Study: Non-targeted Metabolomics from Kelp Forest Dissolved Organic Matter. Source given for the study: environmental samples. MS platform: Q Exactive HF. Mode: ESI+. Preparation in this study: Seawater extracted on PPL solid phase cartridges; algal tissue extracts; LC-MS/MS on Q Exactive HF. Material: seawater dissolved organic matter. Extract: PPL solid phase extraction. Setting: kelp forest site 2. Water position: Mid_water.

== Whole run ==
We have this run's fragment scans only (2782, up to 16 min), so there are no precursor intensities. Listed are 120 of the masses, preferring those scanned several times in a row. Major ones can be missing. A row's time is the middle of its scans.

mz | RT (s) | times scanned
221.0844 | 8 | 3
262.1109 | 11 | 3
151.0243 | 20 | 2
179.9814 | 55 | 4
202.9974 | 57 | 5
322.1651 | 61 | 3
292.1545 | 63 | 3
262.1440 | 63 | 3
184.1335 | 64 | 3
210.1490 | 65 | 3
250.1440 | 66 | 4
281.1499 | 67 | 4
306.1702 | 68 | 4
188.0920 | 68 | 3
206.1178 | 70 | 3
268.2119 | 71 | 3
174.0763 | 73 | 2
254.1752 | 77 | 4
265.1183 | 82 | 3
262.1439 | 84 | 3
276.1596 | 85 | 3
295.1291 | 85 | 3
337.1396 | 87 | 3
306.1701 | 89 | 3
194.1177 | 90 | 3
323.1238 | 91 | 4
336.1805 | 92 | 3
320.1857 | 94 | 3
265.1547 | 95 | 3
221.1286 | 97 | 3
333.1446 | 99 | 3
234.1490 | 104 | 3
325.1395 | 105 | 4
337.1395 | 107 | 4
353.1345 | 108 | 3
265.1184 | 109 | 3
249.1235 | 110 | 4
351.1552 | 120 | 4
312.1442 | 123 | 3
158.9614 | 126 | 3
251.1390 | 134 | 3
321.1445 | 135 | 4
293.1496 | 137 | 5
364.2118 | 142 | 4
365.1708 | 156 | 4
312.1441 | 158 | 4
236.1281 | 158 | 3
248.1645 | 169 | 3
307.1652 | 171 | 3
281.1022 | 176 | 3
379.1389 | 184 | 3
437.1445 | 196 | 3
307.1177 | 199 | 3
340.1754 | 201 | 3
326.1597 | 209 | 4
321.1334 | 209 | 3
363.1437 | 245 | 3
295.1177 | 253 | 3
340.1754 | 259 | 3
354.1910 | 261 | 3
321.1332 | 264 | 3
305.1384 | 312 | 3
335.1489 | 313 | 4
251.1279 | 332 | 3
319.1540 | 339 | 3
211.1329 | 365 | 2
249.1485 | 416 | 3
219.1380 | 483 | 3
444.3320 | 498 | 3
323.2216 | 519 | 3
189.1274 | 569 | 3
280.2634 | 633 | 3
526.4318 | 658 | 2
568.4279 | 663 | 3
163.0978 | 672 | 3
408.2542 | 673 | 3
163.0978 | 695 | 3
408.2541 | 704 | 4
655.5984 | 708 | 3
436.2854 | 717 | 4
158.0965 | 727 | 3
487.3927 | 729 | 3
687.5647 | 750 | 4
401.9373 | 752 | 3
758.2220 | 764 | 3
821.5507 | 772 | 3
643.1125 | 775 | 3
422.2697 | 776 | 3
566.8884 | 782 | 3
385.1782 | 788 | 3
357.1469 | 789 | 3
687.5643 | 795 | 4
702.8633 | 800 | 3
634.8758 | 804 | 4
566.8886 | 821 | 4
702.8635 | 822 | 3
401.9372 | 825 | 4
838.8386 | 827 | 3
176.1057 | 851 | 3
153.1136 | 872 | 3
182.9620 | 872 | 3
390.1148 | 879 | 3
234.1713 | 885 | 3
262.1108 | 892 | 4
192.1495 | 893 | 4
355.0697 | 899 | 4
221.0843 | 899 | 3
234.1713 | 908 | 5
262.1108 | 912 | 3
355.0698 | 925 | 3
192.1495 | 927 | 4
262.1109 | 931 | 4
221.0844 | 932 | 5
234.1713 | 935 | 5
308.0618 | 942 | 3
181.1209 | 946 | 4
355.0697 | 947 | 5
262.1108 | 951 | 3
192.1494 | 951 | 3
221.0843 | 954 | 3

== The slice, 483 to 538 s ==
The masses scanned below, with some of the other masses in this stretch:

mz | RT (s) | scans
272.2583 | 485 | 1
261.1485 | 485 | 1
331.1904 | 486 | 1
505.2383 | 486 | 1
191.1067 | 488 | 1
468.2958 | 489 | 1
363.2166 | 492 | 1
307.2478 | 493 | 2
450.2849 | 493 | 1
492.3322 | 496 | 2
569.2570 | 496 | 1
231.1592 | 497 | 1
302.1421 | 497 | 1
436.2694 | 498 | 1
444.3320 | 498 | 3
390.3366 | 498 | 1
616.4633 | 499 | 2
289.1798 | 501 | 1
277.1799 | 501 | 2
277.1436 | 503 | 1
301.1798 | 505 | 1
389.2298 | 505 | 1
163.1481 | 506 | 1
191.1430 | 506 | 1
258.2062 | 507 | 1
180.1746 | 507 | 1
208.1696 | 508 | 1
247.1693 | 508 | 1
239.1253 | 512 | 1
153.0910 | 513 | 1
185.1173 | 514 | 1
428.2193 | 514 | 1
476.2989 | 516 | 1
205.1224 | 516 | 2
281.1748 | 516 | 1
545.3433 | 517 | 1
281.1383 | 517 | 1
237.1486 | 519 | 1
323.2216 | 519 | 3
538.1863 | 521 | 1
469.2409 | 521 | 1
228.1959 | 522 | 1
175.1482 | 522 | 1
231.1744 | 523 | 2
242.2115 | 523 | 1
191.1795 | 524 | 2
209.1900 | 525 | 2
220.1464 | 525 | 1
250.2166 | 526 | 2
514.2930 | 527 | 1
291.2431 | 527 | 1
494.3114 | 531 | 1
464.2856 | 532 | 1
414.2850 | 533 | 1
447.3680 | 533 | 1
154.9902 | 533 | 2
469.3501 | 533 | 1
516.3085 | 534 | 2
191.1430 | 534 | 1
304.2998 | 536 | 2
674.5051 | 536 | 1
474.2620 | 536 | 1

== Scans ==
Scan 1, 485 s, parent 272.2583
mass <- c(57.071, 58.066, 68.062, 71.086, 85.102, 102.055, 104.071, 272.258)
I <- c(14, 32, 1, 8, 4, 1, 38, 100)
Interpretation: Likely 2-(Dodecyldimethylammonio)acetate, CCCCCCCCCCCC[N+](C)(C)CC(=O)[O-] or a close isomer (C16H33NO2, [M+H]+). Confidence 0.82.
Assigned peaks: m/z 57.071 C4H9+; m/z 58.066 C3H8N+; m/z 71.086 C5H11+; m/z 85.102 C6H13+; m/z 104.071 C4H10NO2+; m/z 272.258 precursor

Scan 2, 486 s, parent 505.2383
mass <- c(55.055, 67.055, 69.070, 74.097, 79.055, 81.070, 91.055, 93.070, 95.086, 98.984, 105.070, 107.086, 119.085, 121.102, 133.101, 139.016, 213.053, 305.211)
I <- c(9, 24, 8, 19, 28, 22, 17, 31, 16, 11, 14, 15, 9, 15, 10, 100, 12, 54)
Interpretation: Fragments with one fitting formula: 121.102 C9H13+, 119.085 C9H11+, 107.086 C8H11+, 105.070 C8H9+, 95.086 C7H11+, 93.070 C7H9+, 91.055 C7H7+, 81.070 C6H9+, 79.055 C6H7+, 74.097 C4H12N+, 69.070 C5H9+, 67.055 C5H7+, 55.055 C4H7+. Often a marker: 91.055 (benzyl or tropylium); isomers are possible.

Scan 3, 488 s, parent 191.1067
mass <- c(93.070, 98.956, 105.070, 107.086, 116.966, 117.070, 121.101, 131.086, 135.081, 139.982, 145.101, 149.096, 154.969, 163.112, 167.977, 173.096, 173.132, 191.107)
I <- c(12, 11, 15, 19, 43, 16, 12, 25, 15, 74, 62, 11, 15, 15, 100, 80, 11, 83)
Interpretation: The ion is C12H15O2+. Confidence 1.00.
Structure candidates for C12H14O2 [M+H]+, most likely first: Ligustilide, CCCC=C1OC(=O)C2=C1CCC=C2, p=0.14; not listed, p=0.86
Assigned peaks: m/z 93.070 C7H9+; m/z 105.070 C8H9+; m/z 107.086 C8H11+; m/z 117.070 C9H9+; m/z 121.101 C9H13+; m/z 131.086 C10H11+; m/z 135.081 C9H11O+; m/z 145.101 C11H13+; m/z 149.096 C10H13O+; m/z 163.112 C11H15O+; m/z 173.096 C12H13O+; m/z 191.107 precursor

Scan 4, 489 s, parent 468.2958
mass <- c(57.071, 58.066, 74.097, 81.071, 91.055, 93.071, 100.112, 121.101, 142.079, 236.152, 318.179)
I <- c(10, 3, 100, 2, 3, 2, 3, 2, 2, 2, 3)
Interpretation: Best ion formula, uncertain: C25H42NO7+. A better scan would help confirm this. Confidence 0.72.
Assigned peaks: m/z 57.071 C4H9+; m/z 74.097 C4H12N+

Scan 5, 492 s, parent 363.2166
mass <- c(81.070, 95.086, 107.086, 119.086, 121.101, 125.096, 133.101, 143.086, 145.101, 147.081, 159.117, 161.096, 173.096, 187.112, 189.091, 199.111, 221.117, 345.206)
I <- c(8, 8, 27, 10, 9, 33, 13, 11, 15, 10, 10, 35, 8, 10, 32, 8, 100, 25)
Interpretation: Ion C21H31O5+, likely [M+H]+ of C21H30O5; structure open. Confidence 0.84.
Assigned peaks: m/z 81.070 C6H9+; m/z 95.086 C7H11+; m/z 107.086 C8H11+; m/z 119.086 C9H11+; m/z 121.101 C9H13+; m/z 125.096 C8H13O+; m/z 133.101 C10H13+; m/z 143.086 C11H11+; m/z 145.101 C11H13+; m/z 147.081 C10H11O+; m/z 159.117 C12H15+; m/z 161.096 C11H13O+; m/z 173.096 C12H13O+; m/z 187.112 C13H15O+; m/z 189.091 C12H13O2+; m/z 199.111 C14H15O+; m/z 221.117 C13H17O3+; m/z 345.206 C21H29O4+

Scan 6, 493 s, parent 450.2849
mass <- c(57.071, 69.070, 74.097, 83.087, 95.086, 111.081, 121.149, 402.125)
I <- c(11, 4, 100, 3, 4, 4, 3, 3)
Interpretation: Best ion formula, uncertain: C25H40NO6+. This ion alone may not settle the call. Confidence 0.53.
Assigned peaks: m/z 57.071 C4H9+; m/z 74.097 C4H12N+

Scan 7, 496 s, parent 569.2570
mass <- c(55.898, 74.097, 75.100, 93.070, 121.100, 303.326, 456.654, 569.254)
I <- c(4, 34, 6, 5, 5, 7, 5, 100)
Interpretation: Fragments with one fitting formula: 93.070 C7H9+, 74.097 C4H12N+.

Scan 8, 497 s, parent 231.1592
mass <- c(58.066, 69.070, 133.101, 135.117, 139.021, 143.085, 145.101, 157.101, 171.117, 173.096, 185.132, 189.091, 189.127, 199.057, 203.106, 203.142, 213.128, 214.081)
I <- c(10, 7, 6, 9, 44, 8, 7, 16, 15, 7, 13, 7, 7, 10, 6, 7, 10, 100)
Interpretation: Best ion formula, uncertain: C12H23O4+. This spectrum alone may not be enough to confirm it. Some main peaks are unassigned, so the spectrum may be mixed.

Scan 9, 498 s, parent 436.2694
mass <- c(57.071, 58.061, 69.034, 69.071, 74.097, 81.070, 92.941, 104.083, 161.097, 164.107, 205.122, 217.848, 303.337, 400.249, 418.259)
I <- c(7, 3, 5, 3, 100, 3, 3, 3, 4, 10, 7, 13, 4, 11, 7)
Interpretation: Best ion formula, uncertain: C24H38NO6+. Confidence 0.57.
Assigned peaks: m/z 57.071 C4H9+; m/z 69.034 C4H5O+; m/z 74.097 C4H12N+; m/z 161.097 C11H13O+; m/z 164.107 C10H14NO+; m/z 205.122 C13H17O2+; m/z 400.249 C24H34NO4+; m/z 418.259 C24H36NO5+

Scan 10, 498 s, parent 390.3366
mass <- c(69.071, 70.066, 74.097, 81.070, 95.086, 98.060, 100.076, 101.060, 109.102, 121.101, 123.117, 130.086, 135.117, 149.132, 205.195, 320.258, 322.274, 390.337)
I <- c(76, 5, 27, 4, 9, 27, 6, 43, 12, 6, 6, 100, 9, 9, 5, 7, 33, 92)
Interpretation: Ion C25H44NO2+, likely [M+H]+ of C25H43NO2; structure open. Confidence 0.85.
Assigned peaks: m/z 69.071 C5H9+; m/z 70.066 C4H8N+; m/z 74.097 C4H12N+; m/z 81.070 C6H9+; m/z 95.086 C7H11+; m/z 98.060 C5H8NO+; m/z 100.076 C5H10NO+; m/z 101.060 C5H9O2+; m/z 109.102 C8H13+; m/z 121.101 C9H13+; m/z 123.117 C9H15+; m/z 130.086 C6H12NO2+; m/z 135.117 C10H15+; m/z 149.132 C11H17+; m/z 205.195 C15H25+; m/z 390.337 precursor

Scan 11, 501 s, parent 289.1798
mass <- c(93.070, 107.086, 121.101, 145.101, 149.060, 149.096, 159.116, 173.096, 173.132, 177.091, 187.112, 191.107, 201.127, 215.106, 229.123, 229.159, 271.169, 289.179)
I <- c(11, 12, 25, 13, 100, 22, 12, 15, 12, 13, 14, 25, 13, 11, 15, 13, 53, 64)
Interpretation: Ion C18H25O3+, likely [M+H]+ of C18H24O3; structure open. Confidence 0.87.
Assigned peaks: m/z 93.070 C7H9+; m/z 107.086 C8H11+; m/z 121.101 C9H13+; m/z 145.101 C11H13+; m/z 149.060 C9H9O2+; m/z 149.096 C10H13O+; m/z 159.116 C12H15+; m/z 173.096 C12H13O+; m/z 173.132 C13H17+; m/z 177.091 C11H13O2+; m/z 187.112 C13H15O+; m/z 191.107 C12H15O2+; m/z 201.127 C14H17O+; m/z 215.106 C14H15O2+; m/z 229.123 C15H17O2+; m/z 229.159 C16H21O+; m/z 289.179 precursor

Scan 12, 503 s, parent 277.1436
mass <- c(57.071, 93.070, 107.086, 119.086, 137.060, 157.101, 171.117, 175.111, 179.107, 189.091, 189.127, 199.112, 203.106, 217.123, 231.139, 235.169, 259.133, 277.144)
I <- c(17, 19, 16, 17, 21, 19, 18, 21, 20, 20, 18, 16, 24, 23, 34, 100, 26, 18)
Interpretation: The ion is C16H21O4+. Confidence 1.00.
Assigned peaks: m/z 57.071 C4H9+; m/z 93.070 C7H9+; m/z 107.086 C8H11+; m/z 119.086 C9H11+; m/z 137.060 C8H9O2+; m/z 157.101 C12H13+; m/z 171.117 C13H15+; m/z 175.111 C12H15O+; m/z 179.107 C11H15O2+; m/z 189.091 C12H13O2+; m/z 189.127 C13H17O+; m/z 199.112 C14H15O+; m/z 203.106 C13H15O2+; m/z 217.123 C14H17O2+; m/z 231.139 C15H19O2+; m/z 259.133 C16H19O3+; m/z 277.144 precursor

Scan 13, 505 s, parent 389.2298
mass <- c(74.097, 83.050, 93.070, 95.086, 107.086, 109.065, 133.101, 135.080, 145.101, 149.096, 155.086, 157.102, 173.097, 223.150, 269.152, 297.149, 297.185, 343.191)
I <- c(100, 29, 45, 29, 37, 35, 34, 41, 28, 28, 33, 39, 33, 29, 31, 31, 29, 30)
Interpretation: Fragments with one fitting formula: 157.102 C12H13+, 155.086 C12H11+, 145.101 C11H13+, 135.080 C9H11O+, 133.101 C10H13+, 109.065 C7H9O+, 107.086 C8H11+, 95.086 C7H11+, 93.070 C7H9+, 83.050 C5H7O+, 74.097 C4H12N+.

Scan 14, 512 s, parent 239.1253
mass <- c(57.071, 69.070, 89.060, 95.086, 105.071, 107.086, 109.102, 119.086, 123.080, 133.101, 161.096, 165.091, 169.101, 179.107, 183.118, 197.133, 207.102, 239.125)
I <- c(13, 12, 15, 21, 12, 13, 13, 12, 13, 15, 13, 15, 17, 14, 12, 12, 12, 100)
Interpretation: Best ion formula, uncertain: C11H20NaO4+. Confidence 0.69.
Structure candidates for C11H20O4 [M+Na]+, most likely first: Dimethyl azelate, COC(=O)CCCCCCCC(=O)OC, p=0.10; 10-Methoxy-10-oxodecanoic acid, COC(=O)CCCCCCCCC(=O)O, p=0.03; not listed, p=0.87
Assigned peaks: m/z 57.071 C4H9+; m/z 69.070 C5H9+; m/z 89.060 C4H9O2+; m/z 95.086 C7H11+; m/z 105.071 C8H9+; m/z 107.086 C8H11+; m/z 109.102 C8H13+; m/z 119.086 C9H11+; m/z 123.080 C8H11O+; m/z 133.101 C10H13+; m/z 161.096 C11H13O+; m/z 165.091 C10H13O2+; m/z 179.107 C11H15O2+; m/z 239.125 precursor

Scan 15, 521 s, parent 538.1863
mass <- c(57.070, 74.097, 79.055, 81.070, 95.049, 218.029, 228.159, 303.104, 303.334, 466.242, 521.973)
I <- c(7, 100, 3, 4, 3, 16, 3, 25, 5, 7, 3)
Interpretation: Fragments with one fitting formula: 74.097 C4H12N+, 57.070 C4H9+.

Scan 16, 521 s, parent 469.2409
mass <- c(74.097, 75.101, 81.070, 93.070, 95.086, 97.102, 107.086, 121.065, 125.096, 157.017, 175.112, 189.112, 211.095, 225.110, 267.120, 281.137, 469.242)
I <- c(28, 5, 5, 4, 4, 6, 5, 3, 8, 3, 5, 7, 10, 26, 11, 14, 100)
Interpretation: Fragments with one fitting formula: 125.096 C8H13O+, 121.065 C8H9O+, 107.086 C8H11+, 97.102 C7H13+, 95.086 C7H11+, 93.070 C7H9+, 81.070 C6H9+, 74.097 C4H12N+.

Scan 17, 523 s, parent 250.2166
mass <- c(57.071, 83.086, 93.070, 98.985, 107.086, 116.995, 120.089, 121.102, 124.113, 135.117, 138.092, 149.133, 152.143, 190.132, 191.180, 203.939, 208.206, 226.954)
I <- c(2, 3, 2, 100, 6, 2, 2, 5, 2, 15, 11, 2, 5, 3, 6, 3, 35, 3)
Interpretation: Best ion formula, uncertain: C16H28NO+. Some main peaks are unassigned, so the spectrum may be mixed.

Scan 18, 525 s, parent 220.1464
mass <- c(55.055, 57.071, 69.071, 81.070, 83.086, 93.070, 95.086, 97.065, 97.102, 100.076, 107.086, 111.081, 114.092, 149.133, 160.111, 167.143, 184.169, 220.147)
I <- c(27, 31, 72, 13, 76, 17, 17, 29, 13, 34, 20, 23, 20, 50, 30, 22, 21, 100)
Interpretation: Losses from the precursor: HCl to 184.169. Fragments with one fitting formula: 167.143 C11H19O+, 149.133 C11H17+, 114.092 C6H12NO+, 111.081 C7H11O+, 107.086 C8H11+, 100.076 C5H10NO+, 97.102 C7H13+, 97.065 C6H9O+, 95.086 C7H11+, 93.070 C7H9+, 83.086 C6H11+, 81.070 C6H9+, 69.071 C5H9+. Ranked ion formulas (unconfirmed): C11H23ClNO+, score 0.17.

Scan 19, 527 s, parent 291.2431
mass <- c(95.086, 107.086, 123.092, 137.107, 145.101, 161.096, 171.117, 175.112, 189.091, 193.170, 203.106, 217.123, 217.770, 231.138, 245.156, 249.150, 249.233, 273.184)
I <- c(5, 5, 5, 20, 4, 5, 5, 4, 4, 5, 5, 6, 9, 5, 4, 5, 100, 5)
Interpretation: Best ion formula, uncertain: C18H31N2O+. This ion alone may not settle the call. Confidence 0.60.
Assigned peaks: m/z 95.086 C7H11+; m/z 107.086 C8H11+; m/z 123.092 C7H11N2+; m/z 137.107 C8H13N2+; m/z 145.101 C11H13+; m/z 161.096 C11H13O+; m/z 193.170 C12H21N2+; m/z 249.233 C16H29N2+

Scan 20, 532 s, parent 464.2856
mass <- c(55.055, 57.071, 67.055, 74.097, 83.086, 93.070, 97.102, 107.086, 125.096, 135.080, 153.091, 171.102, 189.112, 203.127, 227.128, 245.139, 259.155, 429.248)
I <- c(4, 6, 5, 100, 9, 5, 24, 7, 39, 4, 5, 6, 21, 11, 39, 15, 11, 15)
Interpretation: Ranked ion formulas (unconfirmed): C22H42NO9+, score 0.81. Assuming C22H42NO9+: assigned product ions: 259.155 C13H23O5+, 245.139 C12H21O5+, 227.128 C12H19O4+, 189.112 C9H17O4+, 171.102 C9H15O3+, 153.091 C9H13O2+, 135.080 C9H11O+, 125.096 C8H13O+, 107.086 C8H11+, 97.102 C7H13+, 93.070 C7H9+, 83.086 C6H11+, 67.055 C5H7+, 57.071 C4H9+, 55.055 C4H7+.

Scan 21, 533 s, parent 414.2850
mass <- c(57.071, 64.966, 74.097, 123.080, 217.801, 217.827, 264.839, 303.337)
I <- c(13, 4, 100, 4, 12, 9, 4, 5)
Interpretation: Best ion formula, uncertain: C22H40NO6+. A better scan would help confirm this. Confidence 0.87.
Assigned peaks: m/z 57.071 C4H9+; m/z 74.097 C4H12N+

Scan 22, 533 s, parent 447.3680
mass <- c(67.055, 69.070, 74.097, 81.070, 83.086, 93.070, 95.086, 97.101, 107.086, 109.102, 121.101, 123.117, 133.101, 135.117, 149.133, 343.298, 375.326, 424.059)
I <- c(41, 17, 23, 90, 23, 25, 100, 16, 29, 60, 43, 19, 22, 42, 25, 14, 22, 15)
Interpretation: Best ion formula, uncertain: C25H51O6+. Confidence 0.56.
Assigned peaks: m/z 67.055 C5H7+; m/z 69.070 C5H9+; m/z 81.070 C6H9+; m/z 83.086 C6H11+; m/z 93.070 C7H9+; m/z 95.086 C7H11+; m/z 97.101 C7H13+; m/z 107.086 C8H11+; m/z 109.102 C8H13+; m/z 121.101 C9H13+; m/z 123.117 C9H15+; m/z 133.101 C10H13+; m/z 135.117 C10H15+; m/z 149.133 C11H17+

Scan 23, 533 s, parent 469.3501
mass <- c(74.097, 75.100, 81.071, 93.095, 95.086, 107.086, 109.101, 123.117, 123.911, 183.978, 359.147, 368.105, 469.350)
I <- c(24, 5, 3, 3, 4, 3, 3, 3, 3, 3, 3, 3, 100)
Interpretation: Fragments with one fitting formula: 123.117 C9H15+, 107.086 C8H11+, 95.086 C7H11+, 74.097 C4H12N+.

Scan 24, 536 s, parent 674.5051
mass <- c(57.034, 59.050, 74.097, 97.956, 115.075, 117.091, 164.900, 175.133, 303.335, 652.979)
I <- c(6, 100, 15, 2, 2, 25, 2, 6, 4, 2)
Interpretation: [M+NH4]+ of C33H68O12, probably PPG (11), CC(O)COC(C)COC(C)COC(C)COC(C)COC(C)COC(C)COC(C)COC(C)COC(C)COC(C)CO. Confidence 0.87.
Structure candidates for C33H68O12 [M+NH4]+, most likely first: PPG (11), CC(O)COC(C)COC(C)COC(C)COC(C)COC(C)COC(C)COC(C)COC(C)COC(C)COC(C)CO, p=0.87; not listed, p=0.13
Assigned peaks: m/z 57.034 C3H5O+; m/z 59.050 C3H7O+; m/z 117.091 C6H13O2+; m/z 175.133 C9H19O3+

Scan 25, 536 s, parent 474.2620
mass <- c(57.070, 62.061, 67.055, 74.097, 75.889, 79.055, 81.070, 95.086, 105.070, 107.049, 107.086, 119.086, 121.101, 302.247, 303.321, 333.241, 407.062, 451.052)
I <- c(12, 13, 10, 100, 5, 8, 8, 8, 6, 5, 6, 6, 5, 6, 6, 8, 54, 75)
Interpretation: Likely the lipid LPE 18:4 (C23H40NO7P, [M+H]+). A better scan would help confirm this. Confidence 0.79.
Assigned peaks: m/z 57.070 C4H9+; m/z 62.061 C2H8NO+; m/z 67.055 C5H7+; m/z 74.097 C4H12N+; m/z 79.055 C6H7+; m/z 81.070 C6H9+; m/z 95.086 C7H11+; m/z 105.070 C8H9+; m/z 107.049 C7H7O+; m/z 107.086 C8H11+; m/z 119.086 C9H11+; m/z 121.101 C9H13+

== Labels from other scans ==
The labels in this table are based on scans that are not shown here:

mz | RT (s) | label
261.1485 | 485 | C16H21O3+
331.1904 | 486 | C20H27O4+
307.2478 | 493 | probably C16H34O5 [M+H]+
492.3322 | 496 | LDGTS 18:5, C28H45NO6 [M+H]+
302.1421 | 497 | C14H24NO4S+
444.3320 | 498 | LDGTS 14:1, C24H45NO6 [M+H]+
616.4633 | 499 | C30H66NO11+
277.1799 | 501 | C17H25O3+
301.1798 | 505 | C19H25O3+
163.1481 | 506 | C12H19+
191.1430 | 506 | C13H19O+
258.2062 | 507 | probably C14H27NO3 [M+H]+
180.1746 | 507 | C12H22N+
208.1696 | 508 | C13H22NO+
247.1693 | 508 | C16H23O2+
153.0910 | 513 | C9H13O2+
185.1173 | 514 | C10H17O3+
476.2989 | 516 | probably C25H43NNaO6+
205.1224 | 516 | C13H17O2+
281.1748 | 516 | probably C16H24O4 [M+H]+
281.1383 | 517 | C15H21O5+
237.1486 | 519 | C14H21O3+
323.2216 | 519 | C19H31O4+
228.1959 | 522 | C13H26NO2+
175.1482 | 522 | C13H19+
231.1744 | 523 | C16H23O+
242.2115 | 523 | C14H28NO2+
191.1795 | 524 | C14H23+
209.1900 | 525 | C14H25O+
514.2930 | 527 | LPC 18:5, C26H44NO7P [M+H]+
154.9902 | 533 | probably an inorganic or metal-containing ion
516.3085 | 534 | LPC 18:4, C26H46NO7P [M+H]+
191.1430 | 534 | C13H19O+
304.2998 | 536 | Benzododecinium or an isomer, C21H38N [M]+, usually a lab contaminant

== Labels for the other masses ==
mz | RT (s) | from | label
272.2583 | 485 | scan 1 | likely 2-(Dodecyldimethylammonio)acetate or an isomer, C16H33NO2 [M+H]+, usually a lab contaminant
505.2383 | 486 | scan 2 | unknown
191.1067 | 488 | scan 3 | C12H15O2+
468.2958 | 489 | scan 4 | tentatively C25H42NO7+
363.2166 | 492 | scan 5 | probably C21H30O5 [M+H]+
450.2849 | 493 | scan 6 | tentatively C25H40NO6+
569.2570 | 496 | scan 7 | unknown
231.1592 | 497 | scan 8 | tentatively C12H23O4+ (the spectrum may be mixed)
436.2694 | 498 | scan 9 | tentatively C24H38NO6+, in a PEG-type series, so probably a contaminant
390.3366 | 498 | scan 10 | probably C25H43NO2 [M+H]+
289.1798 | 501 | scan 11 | probably C18H24O3 [M+H]+
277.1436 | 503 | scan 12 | C16H21O4+
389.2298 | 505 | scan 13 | unknown
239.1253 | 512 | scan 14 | tentatively C11H20NaO4+
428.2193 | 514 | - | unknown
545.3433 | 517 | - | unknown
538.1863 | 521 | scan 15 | unknown
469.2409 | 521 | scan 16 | unknown
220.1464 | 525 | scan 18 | unknown
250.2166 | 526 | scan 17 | tentatively C16H28NO+ (the spectrum may be mixed)
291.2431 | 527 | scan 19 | tentatively C18H31N2O+
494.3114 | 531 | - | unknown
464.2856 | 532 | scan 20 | unknown
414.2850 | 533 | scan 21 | tentatively C22H40NO6+
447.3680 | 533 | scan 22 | tentatively C25H51O6+
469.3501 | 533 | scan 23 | unknown
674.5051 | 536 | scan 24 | likely PPG (11), C33H68O12 [M+NH4]+, usually a lab contaminant
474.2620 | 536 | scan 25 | likely LPE 18:4, C23H40NO7P [M+H]+